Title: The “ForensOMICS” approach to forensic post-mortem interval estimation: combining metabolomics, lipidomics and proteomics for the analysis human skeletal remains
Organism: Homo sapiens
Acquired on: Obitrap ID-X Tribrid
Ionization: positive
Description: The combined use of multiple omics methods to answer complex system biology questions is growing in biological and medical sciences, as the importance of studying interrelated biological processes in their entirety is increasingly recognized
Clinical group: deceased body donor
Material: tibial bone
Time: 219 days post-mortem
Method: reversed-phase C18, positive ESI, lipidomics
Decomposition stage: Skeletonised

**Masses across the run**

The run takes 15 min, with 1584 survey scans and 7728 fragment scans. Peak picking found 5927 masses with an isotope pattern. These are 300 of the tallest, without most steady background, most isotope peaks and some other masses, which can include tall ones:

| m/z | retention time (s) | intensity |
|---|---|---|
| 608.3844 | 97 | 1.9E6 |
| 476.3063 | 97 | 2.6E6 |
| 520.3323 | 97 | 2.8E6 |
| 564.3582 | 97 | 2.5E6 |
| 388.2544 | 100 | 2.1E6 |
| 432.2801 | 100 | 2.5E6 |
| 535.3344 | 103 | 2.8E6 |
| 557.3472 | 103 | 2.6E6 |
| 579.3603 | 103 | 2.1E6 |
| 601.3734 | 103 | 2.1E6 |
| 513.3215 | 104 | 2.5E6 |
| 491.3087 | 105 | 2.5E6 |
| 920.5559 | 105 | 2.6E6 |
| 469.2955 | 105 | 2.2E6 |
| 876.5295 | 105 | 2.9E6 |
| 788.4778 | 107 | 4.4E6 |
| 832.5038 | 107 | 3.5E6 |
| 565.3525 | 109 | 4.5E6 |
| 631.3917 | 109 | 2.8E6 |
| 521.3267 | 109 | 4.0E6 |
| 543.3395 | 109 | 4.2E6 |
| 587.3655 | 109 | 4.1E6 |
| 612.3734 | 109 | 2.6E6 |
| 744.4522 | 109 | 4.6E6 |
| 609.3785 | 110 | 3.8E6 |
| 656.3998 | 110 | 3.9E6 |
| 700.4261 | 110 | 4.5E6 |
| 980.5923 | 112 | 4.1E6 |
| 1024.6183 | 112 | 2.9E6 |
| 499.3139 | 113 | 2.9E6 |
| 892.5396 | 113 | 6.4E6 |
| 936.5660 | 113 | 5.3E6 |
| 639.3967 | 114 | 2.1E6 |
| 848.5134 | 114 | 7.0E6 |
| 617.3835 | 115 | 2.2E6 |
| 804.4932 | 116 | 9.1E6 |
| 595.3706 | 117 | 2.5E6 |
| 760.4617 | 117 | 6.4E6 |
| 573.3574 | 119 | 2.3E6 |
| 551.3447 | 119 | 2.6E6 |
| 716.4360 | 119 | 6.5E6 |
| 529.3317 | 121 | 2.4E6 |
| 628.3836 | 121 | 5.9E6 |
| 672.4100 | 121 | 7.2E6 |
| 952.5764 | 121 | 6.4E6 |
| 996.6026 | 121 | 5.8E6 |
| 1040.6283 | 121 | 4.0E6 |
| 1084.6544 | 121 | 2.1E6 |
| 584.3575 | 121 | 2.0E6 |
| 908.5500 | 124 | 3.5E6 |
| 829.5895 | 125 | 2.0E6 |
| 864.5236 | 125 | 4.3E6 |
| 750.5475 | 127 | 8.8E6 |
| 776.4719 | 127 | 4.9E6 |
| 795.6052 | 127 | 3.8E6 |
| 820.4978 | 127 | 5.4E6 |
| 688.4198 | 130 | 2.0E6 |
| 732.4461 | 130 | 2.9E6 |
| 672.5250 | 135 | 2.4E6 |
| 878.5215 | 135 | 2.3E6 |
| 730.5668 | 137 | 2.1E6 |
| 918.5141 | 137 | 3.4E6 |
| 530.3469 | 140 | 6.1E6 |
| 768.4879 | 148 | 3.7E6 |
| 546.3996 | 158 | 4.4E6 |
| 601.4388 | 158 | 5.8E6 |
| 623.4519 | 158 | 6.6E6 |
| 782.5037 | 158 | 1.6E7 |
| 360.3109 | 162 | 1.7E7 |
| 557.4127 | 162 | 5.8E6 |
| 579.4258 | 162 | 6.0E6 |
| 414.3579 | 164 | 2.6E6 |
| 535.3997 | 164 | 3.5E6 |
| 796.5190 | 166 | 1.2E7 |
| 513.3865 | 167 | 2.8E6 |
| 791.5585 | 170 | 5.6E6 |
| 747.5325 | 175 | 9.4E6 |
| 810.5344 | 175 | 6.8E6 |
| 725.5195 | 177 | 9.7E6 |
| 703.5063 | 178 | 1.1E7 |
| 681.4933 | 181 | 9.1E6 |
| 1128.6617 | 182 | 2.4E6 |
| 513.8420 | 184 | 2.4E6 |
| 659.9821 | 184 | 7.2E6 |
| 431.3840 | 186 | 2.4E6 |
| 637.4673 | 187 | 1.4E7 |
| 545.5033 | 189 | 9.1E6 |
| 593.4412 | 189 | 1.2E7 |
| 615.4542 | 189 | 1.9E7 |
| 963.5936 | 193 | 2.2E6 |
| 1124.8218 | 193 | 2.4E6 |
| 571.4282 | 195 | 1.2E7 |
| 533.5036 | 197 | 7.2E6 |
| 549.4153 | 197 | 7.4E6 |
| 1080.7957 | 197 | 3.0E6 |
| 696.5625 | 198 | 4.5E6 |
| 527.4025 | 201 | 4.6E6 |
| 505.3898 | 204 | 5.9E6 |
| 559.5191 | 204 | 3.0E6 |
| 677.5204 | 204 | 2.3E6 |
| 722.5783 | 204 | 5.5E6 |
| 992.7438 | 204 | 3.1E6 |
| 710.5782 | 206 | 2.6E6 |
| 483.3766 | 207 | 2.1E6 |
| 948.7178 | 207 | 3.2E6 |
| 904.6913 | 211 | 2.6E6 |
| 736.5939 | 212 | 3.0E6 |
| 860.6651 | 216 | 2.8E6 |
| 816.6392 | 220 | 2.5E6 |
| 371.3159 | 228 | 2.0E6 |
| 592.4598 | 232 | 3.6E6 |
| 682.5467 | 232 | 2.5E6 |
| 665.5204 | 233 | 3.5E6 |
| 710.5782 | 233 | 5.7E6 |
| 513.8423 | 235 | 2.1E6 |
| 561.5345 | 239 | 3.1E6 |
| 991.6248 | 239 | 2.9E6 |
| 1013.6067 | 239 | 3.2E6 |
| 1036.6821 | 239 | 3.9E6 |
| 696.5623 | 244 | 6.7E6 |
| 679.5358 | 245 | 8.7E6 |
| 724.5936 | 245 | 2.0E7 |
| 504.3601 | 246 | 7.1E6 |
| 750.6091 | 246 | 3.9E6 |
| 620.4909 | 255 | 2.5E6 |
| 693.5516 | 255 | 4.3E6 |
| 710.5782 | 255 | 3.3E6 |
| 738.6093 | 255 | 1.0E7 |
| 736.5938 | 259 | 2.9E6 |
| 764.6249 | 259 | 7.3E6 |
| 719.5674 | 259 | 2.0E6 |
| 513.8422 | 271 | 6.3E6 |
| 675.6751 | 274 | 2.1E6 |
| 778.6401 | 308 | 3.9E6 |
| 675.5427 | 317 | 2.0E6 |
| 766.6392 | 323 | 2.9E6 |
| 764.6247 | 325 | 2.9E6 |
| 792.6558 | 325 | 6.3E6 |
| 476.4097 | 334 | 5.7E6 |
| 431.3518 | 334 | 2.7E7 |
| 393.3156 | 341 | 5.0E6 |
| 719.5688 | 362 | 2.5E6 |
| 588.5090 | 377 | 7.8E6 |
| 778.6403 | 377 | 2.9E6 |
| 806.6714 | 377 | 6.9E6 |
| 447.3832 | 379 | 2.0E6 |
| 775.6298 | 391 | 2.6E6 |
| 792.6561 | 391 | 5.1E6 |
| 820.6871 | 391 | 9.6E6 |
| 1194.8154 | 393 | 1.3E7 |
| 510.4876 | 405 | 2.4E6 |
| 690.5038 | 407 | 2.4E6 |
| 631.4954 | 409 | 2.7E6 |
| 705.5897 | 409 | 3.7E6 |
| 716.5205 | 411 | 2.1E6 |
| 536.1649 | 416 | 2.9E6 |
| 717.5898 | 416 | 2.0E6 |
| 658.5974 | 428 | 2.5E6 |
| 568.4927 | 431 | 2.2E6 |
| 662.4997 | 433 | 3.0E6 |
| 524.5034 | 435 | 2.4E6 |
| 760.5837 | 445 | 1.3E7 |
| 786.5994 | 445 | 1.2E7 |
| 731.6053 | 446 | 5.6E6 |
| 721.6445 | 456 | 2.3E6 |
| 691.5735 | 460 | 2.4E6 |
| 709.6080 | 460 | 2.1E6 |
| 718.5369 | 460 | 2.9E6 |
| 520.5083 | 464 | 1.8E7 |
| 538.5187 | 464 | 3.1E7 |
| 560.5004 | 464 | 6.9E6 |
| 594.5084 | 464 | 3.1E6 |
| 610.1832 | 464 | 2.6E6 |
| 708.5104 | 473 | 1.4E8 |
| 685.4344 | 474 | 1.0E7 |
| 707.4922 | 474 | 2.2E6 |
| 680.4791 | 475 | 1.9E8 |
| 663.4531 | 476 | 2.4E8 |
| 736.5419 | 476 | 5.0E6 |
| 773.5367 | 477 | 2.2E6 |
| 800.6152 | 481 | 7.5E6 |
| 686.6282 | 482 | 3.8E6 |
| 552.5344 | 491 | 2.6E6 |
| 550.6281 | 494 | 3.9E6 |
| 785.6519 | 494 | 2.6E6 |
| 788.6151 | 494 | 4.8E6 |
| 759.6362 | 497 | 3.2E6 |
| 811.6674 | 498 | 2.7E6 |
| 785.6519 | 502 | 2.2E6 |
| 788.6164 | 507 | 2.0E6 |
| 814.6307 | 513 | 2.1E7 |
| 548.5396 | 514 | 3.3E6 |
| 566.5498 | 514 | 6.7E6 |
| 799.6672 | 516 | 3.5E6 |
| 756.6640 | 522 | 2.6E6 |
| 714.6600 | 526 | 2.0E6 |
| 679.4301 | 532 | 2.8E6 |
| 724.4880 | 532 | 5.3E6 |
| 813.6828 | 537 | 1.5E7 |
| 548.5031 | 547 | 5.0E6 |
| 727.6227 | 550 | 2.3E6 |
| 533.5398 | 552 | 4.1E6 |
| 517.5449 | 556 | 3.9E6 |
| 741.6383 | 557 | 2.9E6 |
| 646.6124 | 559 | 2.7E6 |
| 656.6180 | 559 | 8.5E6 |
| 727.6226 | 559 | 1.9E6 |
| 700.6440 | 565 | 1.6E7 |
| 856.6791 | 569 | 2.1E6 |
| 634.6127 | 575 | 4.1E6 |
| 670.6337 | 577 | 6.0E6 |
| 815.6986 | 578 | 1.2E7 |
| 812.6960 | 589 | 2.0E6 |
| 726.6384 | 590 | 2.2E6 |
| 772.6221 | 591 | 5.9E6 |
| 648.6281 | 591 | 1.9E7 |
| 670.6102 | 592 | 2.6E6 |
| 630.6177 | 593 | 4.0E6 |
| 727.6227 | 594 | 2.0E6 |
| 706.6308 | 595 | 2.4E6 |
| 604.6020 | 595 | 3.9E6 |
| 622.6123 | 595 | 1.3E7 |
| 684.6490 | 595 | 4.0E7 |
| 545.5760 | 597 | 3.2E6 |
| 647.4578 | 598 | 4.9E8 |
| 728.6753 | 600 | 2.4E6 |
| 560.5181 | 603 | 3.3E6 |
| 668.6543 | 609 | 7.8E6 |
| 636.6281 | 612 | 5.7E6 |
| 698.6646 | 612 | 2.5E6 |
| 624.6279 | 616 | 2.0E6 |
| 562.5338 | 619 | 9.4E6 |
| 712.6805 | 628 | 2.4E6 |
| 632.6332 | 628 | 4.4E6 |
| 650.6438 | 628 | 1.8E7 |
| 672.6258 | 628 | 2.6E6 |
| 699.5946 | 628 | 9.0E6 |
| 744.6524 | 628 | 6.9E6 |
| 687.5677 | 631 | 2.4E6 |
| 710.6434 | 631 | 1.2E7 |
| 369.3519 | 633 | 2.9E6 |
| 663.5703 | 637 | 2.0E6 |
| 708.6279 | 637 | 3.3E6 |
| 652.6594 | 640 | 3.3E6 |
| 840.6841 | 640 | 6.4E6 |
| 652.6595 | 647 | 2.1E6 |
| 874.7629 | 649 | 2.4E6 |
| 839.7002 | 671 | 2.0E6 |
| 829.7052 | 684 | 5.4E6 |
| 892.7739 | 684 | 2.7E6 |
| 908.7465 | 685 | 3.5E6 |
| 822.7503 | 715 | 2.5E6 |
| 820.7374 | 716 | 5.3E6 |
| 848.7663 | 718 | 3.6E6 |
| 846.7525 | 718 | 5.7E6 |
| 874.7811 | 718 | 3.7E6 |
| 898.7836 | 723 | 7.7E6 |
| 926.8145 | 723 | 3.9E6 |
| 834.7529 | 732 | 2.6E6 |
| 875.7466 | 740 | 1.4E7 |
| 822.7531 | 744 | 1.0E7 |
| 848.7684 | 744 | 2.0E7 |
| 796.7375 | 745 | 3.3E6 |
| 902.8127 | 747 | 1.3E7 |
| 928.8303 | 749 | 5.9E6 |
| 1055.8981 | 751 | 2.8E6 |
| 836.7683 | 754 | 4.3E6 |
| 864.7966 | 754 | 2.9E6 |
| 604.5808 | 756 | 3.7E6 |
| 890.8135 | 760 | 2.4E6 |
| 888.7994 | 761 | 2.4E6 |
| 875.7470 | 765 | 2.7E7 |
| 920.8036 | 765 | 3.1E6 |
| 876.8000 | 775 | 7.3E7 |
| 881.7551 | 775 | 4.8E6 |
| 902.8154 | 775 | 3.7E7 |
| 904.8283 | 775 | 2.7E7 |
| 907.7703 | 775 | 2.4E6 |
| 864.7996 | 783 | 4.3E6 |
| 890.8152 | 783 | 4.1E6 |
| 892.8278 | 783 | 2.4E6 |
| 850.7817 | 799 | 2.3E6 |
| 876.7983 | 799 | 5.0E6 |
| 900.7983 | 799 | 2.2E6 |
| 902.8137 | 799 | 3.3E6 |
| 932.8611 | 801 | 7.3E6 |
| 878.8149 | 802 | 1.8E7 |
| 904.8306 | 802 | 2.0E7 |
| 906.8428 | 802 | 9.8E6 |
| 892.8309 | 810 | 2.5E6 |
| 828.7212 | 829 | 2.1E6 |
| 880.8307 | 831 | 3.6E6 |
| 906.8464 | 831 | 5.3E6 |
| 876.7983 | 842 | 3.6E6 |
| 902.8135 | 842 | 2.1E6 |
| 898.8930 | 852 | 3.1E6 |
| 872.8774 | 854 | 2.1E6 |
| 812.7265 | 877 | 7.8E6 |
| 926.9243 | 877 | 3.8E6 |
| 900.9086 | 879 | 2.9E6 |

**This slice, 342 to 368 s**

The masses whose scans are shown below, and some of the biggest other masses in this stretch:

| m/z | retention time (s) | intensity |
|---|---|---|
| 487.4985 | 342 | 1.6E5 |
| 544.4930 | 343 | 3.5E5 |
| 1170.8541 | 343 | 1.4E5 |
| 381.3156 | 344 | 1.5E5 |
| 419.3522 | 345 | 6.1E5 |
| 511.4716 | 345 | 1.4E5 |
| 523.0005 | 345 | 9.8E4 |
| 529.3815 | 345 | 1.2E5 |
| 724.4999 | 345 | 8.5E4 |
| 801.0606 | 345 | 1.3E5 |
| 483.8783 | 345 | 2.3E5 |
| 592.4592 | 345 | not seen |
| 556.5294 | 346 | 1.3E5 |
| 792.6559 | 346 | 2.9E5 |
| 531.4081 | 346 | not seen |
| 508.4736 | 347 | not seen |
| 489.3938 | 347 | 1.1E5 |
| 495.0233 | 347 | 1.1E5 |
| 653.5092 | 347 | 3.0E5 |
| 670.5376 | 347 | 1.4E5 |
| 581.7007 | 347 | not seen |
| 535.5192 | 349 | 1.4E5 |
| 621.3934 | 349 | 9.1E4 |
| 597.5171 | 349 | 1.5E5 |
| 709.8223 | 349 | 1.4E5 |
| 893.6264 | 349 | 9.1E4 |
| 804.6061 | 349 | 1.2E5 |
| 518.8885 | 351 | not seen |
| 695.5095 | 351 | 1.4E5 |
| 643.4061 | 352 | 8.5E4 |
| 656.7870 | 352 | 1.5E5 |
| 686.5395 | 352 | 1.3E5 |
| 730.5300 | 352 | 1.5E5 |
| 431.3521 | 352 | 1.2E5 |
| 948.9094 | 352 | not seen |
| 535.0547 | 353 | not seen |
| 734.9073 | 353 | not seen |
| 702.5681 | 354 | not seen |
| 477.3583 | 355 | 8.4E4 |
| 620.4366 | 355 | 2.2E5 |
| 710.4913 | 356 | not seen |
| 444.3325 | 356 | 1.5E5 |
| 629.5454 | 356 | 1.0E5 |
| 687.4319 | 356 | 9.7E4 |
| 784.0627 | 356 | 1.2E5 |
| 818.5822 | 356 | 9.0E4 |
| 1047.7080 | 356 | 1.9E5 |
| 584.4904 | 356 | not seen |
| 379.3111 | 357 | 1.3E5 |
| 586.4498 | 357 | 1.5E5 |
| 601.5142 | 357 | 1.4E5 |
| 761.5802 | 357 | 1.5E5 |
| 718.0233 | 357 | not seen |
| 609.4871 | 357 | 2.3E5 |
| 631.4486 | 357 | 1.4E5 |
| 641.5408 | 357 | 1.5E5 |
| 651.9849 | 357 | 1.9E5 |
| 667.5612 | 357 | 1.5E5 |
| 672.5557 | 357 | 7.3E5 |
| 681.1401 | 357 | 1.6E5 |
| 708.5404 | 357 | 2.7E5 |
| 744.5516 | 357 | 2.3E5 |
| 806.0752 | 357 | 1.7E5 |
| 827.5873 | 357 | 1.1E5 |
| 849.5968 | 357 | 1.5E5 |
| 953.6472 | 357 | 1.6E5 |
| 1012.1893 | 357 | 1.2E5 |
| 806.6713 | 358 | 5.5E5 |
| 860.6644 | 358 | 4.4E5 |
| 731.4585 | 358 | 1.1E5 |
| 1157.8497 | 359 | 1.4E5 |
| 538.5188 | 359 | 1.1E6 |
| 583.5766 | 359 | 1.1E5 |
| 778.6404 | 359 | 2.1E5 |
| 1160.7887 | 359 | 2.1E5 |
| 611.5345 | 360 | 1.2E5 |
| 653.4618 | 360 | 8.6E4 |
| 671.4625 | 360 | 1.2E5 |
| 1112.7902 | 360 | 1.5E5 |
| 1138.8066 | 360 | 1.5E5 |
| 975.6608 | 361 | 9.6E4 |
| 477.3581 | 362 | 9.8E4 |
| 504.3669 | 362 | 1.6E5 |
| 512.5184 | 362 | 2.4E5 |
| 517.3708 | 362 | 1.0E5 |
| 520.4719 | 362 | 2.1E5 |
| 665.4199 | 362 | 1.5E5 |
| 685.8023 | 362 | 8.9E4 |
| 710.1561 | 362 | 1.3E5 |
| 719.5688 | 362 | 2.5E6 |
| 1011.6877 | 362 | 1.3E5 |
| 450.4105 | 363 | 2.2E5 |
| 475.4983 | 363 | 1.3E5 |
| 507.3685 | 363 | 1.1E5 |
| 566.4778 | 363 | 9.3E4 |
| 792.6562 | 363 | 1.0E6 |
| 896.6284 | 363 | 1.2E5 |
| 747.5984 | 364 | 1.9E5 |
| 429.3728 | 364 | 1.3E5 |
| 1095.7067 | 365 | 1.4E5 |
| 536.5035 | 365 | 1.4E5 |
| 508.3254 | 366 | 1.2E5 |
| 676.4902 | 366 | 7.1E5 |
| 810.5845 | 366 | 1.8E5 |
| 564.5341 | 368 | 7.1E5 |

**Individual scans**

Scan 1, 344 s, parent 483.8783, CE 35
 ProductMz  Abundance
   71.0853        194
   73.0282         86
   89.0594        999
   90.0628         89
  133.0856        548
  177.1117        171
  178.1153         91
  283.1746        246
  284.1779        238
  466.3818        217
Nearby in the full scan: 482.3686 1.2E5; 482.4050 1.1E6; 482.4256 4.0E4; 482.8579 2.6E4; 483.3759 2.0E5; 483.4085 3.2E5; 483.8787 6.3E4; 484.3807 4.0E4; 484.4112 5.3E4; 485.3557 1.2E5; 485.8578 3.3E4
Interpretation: Low-mass fragments fit 89.0594 C4H9O2+, 73.0282 C3H5O2+, 71.0853 C5H11+. Commonly read as 89.0594 (polyethylene glycol unit), though other structures fit. The spectrum may be mixed.

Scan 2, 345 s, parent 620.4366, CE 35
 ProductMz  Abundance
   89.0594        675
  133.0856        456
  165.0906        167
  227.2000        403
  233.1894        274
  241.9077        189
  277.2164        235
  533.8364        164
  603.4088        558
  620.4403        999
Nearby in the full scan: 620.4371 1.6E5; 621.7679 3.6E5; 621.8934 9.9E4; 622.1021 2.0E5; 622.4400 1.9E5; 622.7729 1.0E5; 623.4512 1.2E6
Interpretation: Losses from the precursor: NH3 to 603.4088. Low-mass fragments fit 89.0594 C4H9O2+. Commonly read as 89.0594 (polyethylene glycol unit), though other structures fit.

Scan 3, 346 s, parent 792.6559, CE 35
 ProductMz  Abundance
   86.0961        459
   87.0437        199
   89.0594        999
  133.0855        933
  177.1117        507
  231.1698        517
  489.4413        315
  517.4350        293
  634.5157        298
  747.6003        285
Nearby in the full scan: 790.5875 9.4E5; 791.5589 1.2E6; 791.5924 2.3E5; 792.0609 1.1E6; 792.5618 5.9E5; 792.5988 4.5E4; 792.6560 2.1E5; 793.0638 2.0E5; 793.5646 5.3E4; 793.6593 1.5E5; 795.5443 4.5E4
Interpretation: Low-mass fragments fit 89.0594 C4H9O2+, 87.0437 C4H7O2+, 86.0961 C5H12N+. Commonly read as 89.0594 (polyethylene glycol unit), though other structures fit. The spectrum may be mixed.

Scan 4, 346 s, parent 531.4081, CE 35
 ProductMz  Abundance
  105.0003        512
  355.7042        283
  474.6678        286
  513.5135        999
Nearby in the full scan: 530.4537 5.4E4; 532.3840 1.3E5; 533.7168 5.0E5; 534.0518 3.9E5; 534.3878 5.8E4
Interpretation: Ion formula probably C30H59O5S+. A better scan would help confirm this.

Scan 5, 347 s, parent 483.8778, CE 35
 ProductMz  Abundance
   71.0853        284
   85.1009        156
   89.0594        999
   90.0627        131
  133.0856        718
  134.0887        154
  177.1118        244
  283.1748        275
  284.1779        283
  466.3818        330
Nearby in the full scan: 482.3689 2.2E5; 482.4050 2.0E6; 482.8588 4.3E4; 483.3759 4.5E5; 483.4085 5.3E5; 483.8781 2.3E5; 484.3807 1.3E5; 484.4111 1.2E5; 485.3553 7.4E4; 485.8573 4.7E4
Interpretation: Low-mass fragments fit 89.0594 C4H9O2+, 85.1009 C6H13+, 71.0853 C5H11+. Commonly read as 89.0594 (polyethylene glycol unit), though other structures fit. The spectrum may be mixed.

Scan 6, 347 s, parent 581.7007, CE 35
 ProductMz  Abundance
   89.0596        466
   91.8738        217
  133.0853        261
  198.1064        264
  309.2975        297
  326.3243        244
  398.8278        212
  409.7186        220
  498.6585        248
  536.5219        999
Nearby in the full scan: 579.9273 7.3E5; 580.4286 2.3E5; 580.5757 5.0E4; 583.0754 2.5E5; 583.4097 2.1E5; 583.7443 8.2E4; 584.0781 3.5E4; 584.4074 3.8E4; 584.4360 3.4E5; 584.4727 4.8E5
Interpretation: Low-mass fragments fit 89.0596 C4H9O2+. Commonly read as 89.0596 (polyethylene glycol unit), though other structures fit.

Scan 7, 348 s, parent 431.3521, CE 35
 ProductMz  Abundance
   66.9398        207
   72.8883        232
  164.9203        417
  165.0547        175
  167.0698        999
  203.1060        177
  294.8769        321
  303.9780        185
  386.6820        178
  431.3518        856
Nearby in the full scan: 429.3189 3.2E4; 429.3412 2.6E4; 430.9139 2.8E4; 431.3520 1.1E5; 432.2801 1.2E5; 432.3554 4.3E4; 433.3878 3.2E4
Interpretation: Ion formula C28H47O3+; adduct and structure open. A better scan would help confirm this.

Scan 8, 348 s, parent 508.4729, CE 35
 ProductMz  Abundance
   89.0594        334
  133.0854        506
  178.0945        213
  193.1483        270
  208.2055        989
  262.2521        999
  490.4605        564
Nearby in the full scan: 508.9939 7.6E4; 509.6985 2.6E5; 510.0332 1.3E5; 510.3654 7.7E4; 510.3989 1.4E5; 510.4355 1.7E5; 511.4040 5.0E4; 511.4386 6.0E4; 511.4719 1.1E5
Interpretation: A weak lead: Cer 32:2;O2, C32H61NO3, [M+H]+. A better scan would help confirm this.
Peak formulas, by exact mass:
490.4605: C32H60NO2+ (H2O lost)
262.2521: C18H32N+
208.2055: C14H26N+

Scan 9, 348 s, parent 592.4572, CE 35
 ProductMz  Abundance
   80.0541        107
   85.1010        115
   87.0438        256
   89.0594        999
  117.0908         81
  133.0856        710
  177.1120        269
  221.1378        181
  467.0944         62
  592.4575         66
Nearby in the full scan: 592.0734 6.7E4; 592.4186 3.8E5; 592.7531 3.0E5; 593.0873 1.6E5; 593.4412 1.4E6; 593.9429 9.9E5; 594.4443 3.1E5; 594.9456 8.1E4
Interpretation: Ion formula probably C35H62NO6+. The call may need more than this one scan.
Possible structures for C35H58O6 [M+NH4]+ (probability):
CC(C)CCCCCCCOC(=O)c1ccc(C(=O)OCCCCCC(C)C)c(C(=O)OCCCCCC(C)C)c1 (0.10)
CC(C)CCCCCCCOC(=O)c1ccc(C(=O)OCCCCCC(C)C)cc1C(=O)OCCCCCC(C)C (0.09)
CC(C)CCCCCCCOC(=O)c1cc(C(=O)OCCCCCC(C)C)ccc1C(=O)OCCCCCC(C)C (0.07)
none of these (0.74)
Peak formulas, by exact mass:
592.4575: C35H62NO6+ (precursor)
117.0908: C6H13O2+
87.0438: C4H7O2+
85.1010: C6H13+

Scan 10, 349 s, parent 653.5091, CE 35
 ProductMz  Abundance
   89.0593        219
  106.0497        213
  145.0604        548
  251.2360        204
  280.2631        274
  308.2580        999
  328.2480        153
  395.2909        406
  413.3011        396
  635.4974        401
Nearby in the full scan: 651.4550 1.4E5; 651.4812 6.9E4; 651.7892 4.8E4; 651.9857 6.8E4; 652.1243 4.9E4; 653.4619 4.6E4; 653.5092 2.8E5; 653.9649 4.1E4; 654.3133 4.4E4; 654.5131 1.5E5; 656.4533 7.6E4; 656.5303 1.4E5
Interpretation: Ion C37H69N2O7+, likely [M+H]+ of C37H68N2O7; structure open.
Possible structures for C37H68N2O7 [M+H]+ (probability):
CC(C)CCCCCCCC=CCCC(=O)OC(CCCCCCCCCCCC(C)C)CC(=O)NCC(=O)NC(CO)C(=O)O (0.28)
CCCCCC=CCCCCCCCC(=O)OC(CCCCCCCC)CCCCCCCC(=O)NCC(=O)NC(CO)C(=O)O (0.16)
none of these (0.56)
Peak formulas, by exact mass:
635.4974: C37H67N2O6+ (H2O lost)
413.3011: C22H41N2O5+
328.2480: C18H34NO4+
308.2580: C19H34NO2+
280.2631: C18H34NO+
251.2360: C17H31O+
145.0604: C5H9N2O3+
106.0497: C3H8NO3+

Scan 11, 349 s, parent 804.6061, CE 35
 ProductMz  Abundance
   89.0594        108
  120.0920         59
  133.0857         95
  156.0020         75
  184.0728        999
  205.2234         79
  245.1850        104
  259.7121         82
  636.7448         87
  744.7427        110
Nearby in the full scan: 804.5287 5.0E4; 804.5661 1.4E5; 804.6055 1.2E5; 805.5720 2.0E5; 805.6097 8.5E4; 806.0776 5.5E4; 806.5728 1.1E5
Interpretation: Low-mass fragments fit 89.0594 C4H9O2+. The spectrum may be mixed.

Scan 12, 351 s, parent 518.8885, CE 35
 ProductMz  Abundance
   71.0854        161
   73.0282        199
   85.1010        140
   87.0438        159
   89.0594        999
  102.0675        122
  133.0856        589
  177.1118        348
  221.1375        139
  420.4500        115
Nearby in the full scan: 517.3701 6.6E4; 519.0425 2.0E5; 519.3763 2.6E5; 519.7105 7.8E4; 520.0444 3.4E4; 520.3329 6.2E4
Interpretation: Low-mass fragments fit 89.0594 C4H9O2+, 87.0438 C4H7O2+, 85.1010 C6H13+, 73.0282 C3H5O2+, 71.0854 C5H11+. Commonly read as 89.0594 (polyethylene glycol unit), though other structures fit.

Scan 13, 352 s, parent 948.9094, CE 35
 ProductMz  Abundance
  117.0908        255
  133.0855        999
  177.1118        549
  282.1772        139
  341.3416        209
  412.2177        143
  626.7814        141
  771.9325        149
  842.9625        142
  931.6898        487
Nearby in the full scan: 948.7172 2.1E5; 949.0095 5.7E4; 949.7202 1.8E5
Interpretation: Low-mass fragments fit 117.0908 C6H13O2+.

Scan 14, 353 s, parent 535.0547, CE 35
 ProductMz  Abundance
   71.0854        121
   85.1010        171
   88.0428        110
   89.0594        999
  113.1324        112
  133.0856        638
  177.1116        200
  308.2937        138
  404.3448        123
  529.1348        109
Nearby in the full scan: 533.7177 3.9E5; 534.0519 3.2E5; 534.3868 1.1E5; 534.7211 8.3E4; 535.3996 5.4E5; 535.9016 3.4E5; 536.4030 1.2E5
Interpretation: Ranked ion formulas (unconfirmed): C19H19O18+, score 0.57; C28H17NaO8P+, score 0.18; C23H21O11P2+, score 0.17. The first would be C19H18O18 as [M+H]+. Under C19H19O18+: assigned ions: 89.0594 C4H9O2+, 71.0854 C5H11+.

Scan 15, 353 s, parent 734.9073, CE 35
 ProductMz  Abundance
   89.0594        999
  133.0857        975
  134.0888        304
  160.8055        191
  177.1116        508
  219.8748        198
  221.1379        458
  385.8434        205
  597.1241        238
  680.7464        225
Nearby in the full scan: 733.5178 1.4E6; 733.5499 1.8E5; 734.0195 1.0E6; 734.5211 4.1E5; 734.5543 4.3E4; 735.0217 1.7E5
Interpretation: Low-mass fragments fit 89.0594 C4H9O2+. Commonly read as 89.0594 (polyethylene glycol unit), though other structures fit.

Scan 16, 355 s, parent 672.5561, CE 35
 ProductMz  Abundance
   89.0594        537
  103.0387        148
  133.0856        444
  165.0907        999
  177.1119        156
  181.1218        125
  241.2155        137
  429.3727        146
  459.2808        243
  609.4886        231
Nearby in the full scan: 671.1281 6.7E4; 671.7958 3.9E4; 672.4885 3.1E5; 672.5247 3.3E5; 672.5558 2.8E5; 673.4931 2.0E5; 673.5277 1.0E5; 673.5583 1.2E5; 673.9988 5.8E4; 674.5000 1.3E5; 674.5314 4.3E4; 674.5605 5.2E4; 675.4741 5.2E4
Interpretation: Low-mass fragments fit 165.0907 C10H13O2+, 103.0387 C4H7O3+, 89.0594 C4H9O2+. Commonly read as 89.0594 (polyethylene glycol unit), though other structures fit. The spectrum may be mixed.

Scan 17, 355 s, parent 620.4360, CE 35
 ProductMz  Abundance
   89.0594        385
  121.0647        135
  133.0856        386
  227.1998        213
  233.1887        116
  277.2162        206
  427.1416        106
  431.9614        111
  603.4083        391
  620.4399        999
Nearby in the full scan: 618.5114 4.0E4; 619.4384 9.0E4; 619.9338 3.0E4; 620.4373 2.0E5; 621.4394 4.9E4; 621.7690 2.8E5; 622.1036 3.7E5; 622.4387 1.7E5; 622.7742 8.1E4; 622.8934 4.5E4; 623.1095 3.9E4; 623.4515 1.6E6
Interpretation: Losses from the precursor: NH3 to 603.4083. Low-mass fragments fit 121.0647 C8H9O+, 89.0594 C4H9O2+. Commonly read as 89.0594 (polyethylene glycol unit), though other structures fit.

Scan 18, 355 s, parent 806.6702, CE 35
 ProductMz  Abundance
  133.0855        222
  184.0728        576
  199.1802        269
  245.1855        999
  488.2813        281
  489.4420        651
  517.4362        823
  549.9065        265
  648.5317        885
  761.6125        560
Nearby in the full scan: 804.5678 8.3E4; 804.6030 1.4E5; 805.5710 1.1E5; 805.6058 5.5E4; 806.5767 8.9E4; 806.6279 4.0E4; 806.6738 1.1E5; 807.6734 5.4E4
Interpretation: Losses from the precursor: C2H7N to 761.6125. The spectrum may be mixed.

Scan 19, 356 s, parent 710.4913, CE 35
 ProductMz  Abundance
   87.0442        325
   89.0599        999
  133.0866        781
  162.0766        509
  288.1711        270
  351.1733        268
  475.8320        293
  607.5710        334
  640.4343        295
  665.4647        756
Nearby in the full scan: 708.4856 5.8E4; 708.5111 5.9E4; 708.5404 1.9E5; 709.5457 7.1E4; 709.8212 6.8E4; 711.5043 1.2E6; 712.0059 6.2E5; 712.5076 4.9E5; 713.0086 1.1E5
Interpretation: Low-mass fragments fit 162.0766 C7H8N5+, 89.0599 C4H9O2+, 87.0442 C4H7O2+. Commonly read as 89.0599 (polyethylene glycol unit), though other structures fit.

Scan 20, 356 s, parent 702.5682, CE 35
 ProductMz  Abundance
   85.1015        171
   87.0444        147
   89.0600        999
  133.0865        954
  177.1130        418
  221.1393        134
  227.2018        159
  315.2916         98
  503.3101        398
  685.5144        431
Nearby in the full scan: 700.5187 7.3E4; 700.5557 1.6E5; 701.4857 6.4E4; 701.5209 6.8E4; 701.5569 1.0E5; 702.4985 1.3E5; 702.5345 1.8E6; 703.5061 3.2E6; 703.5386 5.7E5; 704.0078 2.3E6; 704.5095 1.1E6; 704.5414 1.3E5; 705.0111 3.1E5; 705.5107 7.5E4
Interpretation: Low-mass fragments fit 89.0600 C4H9O2+, 87.0444 C4H7O2+, 85.1015 C6H13+. Commonly read as 89.0600 (polyethylene glycol unit), though other structures fit.

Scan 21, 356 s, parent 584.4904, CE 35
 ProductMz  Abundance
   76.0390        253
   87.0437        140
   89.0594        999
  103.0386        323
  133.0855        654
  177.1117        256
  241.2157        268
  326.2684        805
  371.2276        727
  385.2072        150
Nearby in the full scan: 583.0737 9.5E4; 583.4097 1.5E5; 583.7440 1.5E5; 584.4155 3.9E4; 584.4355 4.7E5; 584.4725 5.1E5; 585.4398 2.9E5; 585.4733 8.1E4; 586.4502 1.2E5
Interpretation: Low-mass fragments fit 103.0386 C4H7O3+, 89.0594 C4H9O2+, 87.0437 C4H7O2+, 76.0390 C2H6NO2+. Commonly read as 89.0594 (polyethylene glycol unit), though other structures fit.

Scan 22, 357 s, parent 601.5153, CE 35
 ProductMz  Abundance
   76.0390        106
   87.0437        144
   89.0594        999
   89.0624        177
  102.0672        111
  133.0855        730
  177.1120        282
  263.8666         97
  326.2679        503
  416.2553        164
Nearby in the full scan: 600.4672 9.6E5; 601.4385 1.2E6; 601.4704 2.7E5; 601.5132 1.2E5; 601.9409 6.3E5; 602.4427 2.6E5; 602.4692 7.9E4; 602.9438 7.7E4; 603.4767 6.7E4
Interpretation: Ion formula probably C39H69O4+. Another ion of the same compound would help confirm this. The spectrum may be mixed.
Peak formulas, by exact mass:
87.0437: C4H7O2+

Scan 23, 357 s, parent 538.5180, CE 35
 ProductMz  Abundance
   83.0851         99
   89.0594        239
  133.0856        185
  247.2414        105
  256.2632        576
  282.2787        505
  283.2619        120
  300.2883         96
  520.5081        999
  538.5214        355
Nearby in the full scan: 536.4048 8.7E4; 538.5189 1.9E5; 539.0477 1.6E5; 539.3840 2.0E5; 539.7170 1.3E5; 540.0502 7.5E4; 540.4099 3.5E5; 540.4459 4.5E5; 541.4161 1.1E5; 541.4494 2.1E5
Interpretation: Ion formula C34H68NO3+; adduct and structure open.
Peak formulas, by exact mass:
538.5214: C34H68NO3+ (precursor)
520.5081: C34H66NO2+ (H2O lost)
300.2883: C18H38NO2+
283.2619: C18H35O2+
282.2787: C18H36NO+
256.2632: C16H34NO+
247.2414: C18H31+
83.0851: C6H11+

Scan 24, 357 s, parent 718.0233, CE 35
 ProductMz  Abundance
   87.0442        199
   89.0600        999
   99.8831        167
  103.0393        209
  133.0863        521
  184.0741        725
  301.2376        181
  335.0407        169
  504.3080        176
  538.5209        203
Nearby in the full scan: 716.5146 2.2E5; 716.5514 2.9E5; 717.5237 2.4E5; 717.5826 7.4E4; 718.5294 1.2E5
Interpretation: Low-mass fragments fit 103.0393 C4H7O3+, 89.0600 C4H9O2+, 87.0442 C4H7O2+. Commonly read as 89.0600 (polyethylene glycol unit), though other structures fit.

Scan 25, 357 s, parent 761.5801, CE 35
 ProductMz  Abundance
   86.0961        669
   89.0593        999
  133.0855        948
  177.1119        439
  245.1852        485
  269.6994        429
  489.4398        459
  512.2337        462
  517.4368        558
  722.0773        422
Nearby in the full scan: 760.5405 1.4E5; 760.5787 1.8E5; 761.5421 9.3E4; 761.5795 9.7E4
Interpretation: Ion formula probably C41H82N2O8P+. Another ion of the same compound would help confirm this.
Peak formulas, by exact mass:
517.4368: C30H62O4P+
245.1852: C12H25N2O3+
86.0961: C5H12N+

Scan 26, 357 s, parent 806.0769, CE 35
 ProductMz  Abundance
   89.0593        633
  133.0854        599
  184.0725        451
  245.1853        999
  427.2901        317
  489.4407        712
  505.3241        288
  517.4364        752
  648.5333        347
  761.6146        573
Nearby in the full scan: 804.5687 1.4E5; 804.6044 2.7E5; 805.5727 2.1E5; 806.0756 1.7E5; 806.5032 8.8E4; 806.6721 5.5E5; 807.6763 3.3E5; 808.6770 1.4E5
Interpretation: Low-mass fragments fit 89.0593 C4H9O2+. Commonly read as 89.0593 (polyethylene glycol unit), though other structures fit. The spectrum may be mixed.

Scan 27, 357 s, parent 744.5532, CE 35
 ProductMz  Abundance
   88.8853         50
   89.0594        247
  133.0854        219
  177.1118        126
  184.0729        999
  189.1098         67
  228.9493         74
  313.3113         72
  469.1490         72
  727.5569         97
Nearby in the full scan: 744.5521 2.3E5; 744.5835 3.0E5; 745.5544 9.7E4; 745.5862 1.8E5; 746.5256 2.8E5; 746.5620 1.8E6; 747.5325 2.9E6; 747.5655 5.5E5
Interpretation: Ion C41H79NO8P+, likely [M+H]+ of C41H78NO8P; structure open. The spectrum may be mixed.
Peak formulas, by exact mass:
184.0729: C5H15NO4P+

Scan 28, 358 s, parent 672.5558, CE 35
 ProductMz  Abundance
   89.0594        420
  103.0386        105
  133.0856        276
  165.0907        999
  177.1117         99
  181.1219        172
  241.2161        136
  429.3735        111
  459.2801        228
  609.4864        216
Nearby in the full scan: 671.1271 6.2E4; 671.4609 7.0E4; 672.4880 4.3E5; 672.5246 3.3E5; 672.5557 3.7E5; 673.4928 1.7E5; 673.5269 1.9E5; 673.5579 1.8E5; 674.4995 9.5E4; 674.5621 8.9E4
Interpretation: Low-mass fragments fit 165.0907 C10H13O2+, 103.0386 C4H7O3+, 89.0594 C4H9O2+. Commonly read as 89.0594 (polyethylene glycol unit), though other structures fit. The spectrum may be mixed.

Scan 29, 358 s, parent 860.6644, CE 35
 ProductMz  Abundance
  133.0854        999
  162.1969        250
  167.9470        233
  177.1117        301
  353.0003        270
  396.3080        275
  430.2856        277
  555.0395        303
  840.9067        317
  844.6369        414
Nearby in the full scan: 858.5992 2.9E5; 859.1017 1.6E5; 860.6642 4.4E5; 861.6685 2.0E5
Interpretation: Ion formula probably C44H94NO14+. A better scan would help confirm this.

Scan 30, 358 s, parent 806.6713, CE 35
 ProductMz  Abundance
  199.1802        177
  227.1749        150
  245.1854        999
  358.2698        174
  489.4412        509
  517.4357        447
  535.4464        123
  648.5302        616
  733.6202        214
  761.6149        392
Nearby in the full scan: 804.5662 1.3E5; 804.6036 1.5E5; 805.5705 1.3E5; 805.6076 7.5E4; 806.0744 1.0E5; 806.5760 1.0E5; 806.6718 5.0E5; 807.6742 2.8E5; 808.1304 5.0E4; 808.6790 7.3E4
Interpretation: Unknown.

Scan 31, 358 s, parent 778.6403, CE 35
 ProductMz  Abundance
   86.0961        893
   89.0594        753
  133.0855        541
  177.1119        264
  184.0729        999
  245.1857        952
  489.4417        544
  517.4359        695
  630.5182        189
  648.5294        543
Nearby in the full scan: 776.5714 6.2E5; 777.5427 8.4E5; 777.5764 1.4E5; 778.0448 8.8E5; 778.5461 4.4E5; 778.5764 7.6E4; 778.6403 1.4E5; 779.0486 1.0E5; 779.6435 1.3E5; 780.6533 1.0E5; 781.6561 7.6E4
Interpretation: Low-mass fragments fit 89.0594 C4H9O2+, 86.0961 C5H12N+. Commonly read as 89.0594 (polyethylene glycol unit), though other structures fit. The spectrum may be mixed.

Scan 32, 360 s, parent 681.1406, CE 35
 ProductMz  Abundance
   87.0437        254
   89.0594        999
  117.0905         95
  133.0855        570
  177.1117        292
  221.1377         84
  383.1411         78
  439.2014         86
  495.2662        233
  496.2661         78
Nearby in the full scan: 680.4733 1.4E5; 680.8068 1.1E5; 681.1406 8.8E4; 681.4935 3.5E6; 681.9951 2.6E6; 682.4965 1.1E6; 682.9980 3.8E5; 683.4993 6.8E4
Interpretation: Low-mass fragments fit 117.0905 C6H13O2+, 89.0594 C4H9O2+, 87.0437 C4H7O2+. Commonly read as 89.0594 (polyethylene glycol unit), though other structures fit. The spectrum may be mixed.

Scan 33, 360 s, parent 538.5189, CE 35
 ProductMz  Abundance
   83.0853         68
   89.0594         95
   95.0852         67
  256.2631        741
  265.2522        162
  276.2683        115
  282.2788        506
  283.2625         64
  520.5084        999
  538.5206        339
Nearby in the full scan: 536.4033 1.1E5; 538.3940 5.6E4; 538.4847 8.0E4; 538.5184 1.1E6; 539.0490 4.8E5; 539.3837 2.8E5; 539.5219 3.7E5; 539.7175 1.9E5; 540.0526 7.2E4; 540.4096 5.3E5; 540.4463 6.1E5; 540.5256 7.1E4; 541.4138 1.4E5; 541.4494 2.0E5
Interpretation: Ion formula C34H68NO3+; adduct and structure open.
Peak formulas, by exact mass:
538.5206: C34H68NO3+ (precursor)
520.5084: C34H66NO2+ (H2O lost)
283.2625: C18H35O2+
282.2788: C18H36NO+
276.2683: C19H34N+
265.2522: C18H33O+
256.2631: C16H34NO+
95.0852: C7H11+
83.0853: C6H11+

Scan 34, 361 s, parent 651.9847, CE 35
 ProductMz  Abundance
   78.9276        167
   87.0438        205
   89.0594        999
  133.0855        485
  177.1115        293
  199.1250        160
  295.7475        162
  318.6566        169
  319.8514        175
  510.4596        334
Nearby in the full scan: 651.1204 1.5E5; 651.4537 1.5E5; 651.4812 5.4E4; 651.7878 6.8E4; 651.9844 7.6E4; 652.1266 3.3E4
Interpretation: Low-mass fragments fit 89.0594 C4H9O2+, 87.0438 C4H7O2+. Commonly read as 89.0594 (polyethylene glycol unit), though other structures fit. The spectrum may be mixed.

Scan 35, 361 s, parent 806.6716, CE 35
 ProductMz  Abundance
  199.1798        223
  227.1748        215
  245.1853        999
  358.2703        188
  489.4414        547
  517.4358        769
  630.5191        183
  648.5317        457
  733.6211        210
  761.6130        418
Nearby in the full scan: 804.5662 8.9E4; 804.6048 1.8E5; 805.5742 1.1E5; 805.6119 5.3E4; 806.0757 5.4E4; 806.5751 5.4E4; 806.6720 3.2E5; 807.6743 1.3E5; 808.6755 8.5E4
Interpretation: Losses from the precursor: C2H7N to 761.6130.

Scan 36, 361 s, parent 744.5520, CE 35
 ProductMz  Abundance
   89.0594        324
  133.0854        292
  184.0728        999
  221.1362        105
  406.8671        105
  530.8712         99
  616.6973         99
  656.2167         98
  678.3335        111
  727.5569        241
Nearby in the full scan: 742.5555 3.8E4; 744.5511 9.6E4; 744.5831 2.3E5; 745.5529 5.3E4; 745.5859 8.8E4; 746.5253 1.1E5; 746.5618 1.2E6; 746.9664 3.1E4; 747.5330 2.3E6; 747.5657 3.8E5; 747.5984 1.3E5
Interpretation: Ion formula probably C41H79NO8P+. The spectrum may be mixed.
Peak formulas, by exact mass:
184.0728: C5H15NO4P+

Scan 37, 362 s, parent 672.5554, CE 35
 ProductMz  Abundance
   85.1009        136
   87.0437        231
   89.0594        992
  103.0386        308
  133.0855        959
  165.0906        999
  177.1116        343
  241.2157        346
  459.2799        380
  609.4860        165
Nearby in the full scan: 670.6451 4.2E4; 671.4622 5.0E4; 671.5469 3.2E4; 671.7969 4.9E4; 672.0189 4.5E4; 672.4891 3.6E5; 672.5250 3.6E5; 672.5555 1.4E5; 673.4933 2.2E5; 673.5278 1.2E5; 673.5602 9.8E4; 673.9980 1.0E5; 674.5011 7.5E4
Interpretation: Low-mass fragments fit 103.0386 C4H7O3+, 89.0594 C4H9O2+, 87.0437 C4H7O2+, 85.1009 C6H13+. Commonly read as 89.0594 (polyethylene glycol unit), though other structures fit. The spectrum may be mixed.

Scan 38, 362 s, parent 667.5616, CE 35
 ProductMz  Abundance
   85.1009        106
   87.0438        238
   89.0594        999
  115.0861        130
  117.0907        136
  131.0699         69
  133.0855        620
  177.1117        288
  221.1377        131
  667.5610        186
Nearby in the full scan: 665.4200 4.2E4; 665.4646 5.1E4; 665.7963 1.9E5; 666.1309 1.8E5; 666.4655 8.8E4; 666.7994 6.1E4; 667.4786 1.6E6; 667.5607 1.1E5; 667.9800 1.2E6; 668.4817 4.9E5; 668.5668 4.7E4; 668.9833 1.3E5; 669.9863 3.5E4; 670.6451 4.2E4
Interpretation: Low-mass fragments fit 131.0699 C6H11O3+, 117.0907 C6H13O2+, 115.0861 C5H11N2O+, 89.0594 C4H9O2+, 87.0438 C4H7O2+, 85.1009 C6H13+. Commonly read as 89.0594 (polyethylene glycol unit), though other structures fit. The spectrum may be mixed.

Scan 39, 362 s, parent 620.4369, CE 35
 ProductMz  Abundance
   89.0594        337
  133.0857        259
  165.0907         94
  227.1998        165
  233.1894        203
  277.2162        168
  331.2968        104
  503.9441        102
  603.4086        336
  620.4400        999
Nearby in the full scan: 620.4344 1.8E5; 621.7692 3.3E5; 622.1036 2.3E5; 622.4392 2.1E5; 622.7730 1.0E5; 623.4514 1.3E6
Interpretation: Losses from the precursor: NH3 to 603.4086. Low-mass fragments fit 165.0907 C10H13O2+, 89.0594 C4H9O2+. Commonly read as 89.0594 (polyethylene glycol unit), though other structures fit.

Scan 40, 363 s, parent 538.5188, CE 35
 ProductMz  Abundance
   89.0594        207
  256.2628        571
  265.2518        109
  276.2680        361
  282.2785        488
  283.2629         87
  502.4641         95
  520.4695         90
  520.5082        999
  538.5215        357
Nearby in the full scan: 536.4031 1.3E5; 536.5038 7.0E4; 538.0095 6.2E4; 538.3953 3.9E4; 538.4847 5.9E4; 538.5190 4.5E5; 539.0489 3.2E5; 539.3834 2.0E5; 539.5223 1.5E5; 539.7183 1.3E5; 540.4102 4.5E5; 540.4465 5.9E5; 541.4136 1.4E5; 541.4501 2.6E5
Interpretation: Ion C34H68NO3+, likely [M+H]+ of C34H67NO3; structure open. Class: Sphingolipids. The spectrum may be mixed.
Possible structures for C34H67NO3 [M+H]+ (probability):
N-palmitoyl-3-ketodihydrosphingosine, CCCCCCCCCCCCCCCC(=O)NC(CO)C(=O)CCCCCCCCCCCCCCC (0.12)
none of these (0.88)
Peak formulas, by exact mass:
538.5215: C34H68NO3+ (precursor)
520.5082: C34H66NO2+ (H2O lost)
283.2629: C18H35O2+
282.2785: C18H36NO+
276.2680: C19H34N+
265.2518: C18H33O+
256.2628: C16H34NO+

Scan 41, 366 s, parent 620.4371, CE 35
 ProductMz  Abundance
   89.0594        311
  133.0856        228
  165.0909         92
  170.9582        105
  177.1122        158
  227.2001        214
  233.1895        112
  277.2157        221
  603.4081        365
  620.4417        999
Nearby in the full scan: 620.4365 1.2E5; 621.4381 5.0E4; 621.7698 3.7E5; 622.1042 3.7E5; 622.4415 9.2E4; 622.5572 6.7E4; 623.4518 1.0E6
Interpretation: Low-mass fragments fit 165.0909 C10H13O2+, 89.0594 C4H9O2+. Commonly read as 89.0594 (polyethylene glycol unit), though other structures fit.

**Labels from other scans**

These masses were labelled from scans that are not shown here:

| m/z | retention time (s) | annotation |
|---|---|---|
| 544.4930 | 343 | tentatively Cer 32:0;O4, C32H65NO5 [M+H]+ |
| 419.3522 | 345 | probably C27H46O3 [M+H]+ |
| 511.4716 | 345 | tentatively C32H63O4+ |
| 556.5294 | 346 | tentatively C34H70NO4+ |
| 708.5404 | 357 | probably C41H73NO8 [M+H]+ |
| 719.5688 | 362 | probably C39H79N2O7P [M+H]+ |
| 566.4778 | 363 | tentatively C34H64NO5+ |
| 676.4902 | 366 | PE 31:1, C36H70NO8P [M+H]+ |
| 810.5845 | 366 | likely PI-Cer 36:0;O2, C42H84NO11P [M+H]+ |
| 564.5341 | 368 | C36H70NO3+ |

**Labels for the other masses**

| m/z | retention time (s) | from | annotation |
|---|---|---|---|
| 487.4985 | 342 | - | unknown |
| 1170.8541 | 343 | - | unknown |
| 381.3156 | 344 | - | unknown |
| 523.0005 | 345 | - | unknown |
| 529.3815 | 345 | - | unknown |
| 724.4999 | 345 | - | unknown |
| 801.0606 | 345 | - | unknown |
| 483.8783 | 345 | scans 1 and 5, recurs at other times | unknown (perhaps background, or a peak's tail) |
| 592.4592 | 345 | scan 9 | tentatively C35H62NO6+ (not in the survey scan, so doubtful) |
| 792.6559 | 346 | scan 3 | unknown |
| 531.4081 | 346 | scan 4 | tentatively C30H59O5S+ (not in the survey scan, so doubtful) |
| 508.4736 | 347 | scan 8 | tentatively Cer 32:2;O2, C32H61NO3 [M+H]+ (not in the survey scan, so doubtful) |
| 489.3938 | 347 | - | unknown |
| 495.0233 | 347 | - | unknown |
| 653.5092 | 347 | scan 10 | probably C37H68N2O7 [M+H]+ |
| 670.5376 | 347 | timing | probably [M+NH4]+ of the molecule that gives 653.5092 (C37H68N2O7) |
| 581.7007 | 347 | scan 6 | unknown |
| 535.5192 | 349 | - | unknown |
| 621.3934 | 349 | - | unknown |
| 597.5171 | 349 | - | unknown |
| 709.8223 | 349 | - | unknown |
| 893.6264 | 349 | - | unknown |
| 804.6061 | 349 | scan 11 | unknown |
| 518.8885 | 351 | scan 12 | unknown |
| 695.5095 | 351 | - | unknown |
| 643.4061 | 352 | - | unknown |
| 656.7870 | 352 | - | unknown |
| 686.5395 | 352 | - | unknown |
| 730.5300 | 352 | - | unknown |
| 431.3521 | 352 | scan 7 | probably C28H47O3+ |
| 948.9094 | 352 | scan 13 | unknown |
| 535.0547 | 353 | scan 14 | unknown |
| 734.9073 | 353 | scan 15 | unknown |
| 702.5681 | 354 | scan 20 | unknown |
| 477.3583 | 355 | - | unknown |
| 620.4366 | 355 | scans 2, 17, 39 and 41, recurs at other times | unknown (perhaps background, or a peak's tail) |
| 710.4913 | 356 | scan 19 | unknown |
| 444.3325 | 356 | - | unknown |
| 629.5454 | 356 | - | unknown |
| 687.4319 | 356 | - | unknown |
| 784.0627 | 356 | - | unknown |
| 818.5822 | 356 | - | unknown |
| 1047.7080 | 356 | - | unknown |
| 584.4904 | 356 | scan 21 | unknown |
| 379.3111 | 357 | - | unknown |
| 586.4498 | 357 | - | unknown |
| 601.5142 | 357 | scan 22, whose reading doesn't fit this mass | unknown |
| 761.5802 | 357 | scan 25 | tentatively C41H82N2O8P+ |
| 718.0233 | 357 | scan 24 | unknown |
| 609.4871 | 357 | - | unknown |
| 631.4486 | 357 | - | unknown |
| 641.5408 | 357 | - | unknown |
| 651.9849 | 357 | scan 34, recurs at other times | unknown (perhaps background, or a peak's tail) |
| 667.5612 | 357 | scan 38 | unknown |
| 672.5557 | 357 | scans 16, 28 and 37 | unknown |
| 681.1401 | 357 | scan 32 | unknown |
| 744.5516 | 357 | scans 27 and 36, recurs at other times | probably C41H78NO8P [M+H]+ (the spectrum may be mixed) (perhaps background, or a peak's tail) |
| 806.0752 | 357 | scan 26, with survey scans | probably an isotope peak of 805.5720 |
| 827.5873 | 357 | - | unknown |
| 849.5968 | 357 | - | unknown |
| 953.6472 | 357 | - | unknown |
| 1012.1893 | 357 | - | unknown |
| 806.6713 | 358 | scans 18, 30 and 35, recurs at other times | unknown (perhaps background, or a peak's tail) |
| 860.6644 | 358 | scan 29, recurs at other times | tentatively C44H94NO14+ (perhaps background, or a peak's tail) |
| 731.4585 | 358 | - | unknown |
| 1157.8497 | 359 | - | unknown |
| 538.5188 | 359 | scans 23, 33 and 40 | probably C34H67NO3 [M+H]+ (the spectrum may be mixed) |
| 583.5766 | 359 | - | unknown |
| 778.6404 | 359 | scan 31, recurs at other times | unknown (perhaps background, or a peak's tail) |
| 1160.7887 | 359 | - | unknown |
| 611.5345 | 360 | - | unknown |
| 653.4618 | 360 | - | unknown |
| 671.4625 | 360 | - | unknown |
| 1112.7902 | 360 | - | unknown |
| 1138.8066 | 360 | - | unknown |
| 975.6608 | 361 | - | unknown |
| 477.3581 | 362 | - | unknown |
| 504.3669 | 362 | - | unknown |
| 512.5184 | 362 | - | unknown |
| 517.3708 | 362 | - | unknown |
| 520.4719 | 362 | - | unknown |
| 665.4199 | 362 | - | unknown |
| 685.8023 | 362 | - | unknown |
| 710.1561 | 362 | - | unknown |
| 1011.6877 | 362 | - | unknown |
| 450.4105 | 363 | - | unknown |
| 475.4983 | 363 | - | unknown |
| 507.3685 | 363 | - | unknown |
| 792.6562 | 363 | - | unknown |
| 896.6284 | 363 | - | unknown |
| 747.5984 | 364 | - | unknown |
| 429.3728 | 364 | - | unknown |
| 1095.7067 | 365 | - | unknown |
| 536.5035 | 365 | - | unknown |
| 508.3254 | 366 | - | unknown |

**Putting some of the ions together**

- At 347 s, 2 masses probably come from one molecule, C37H68N2O7: 653.5092 [M+H]+ and 670.5376 [M+NH4]+.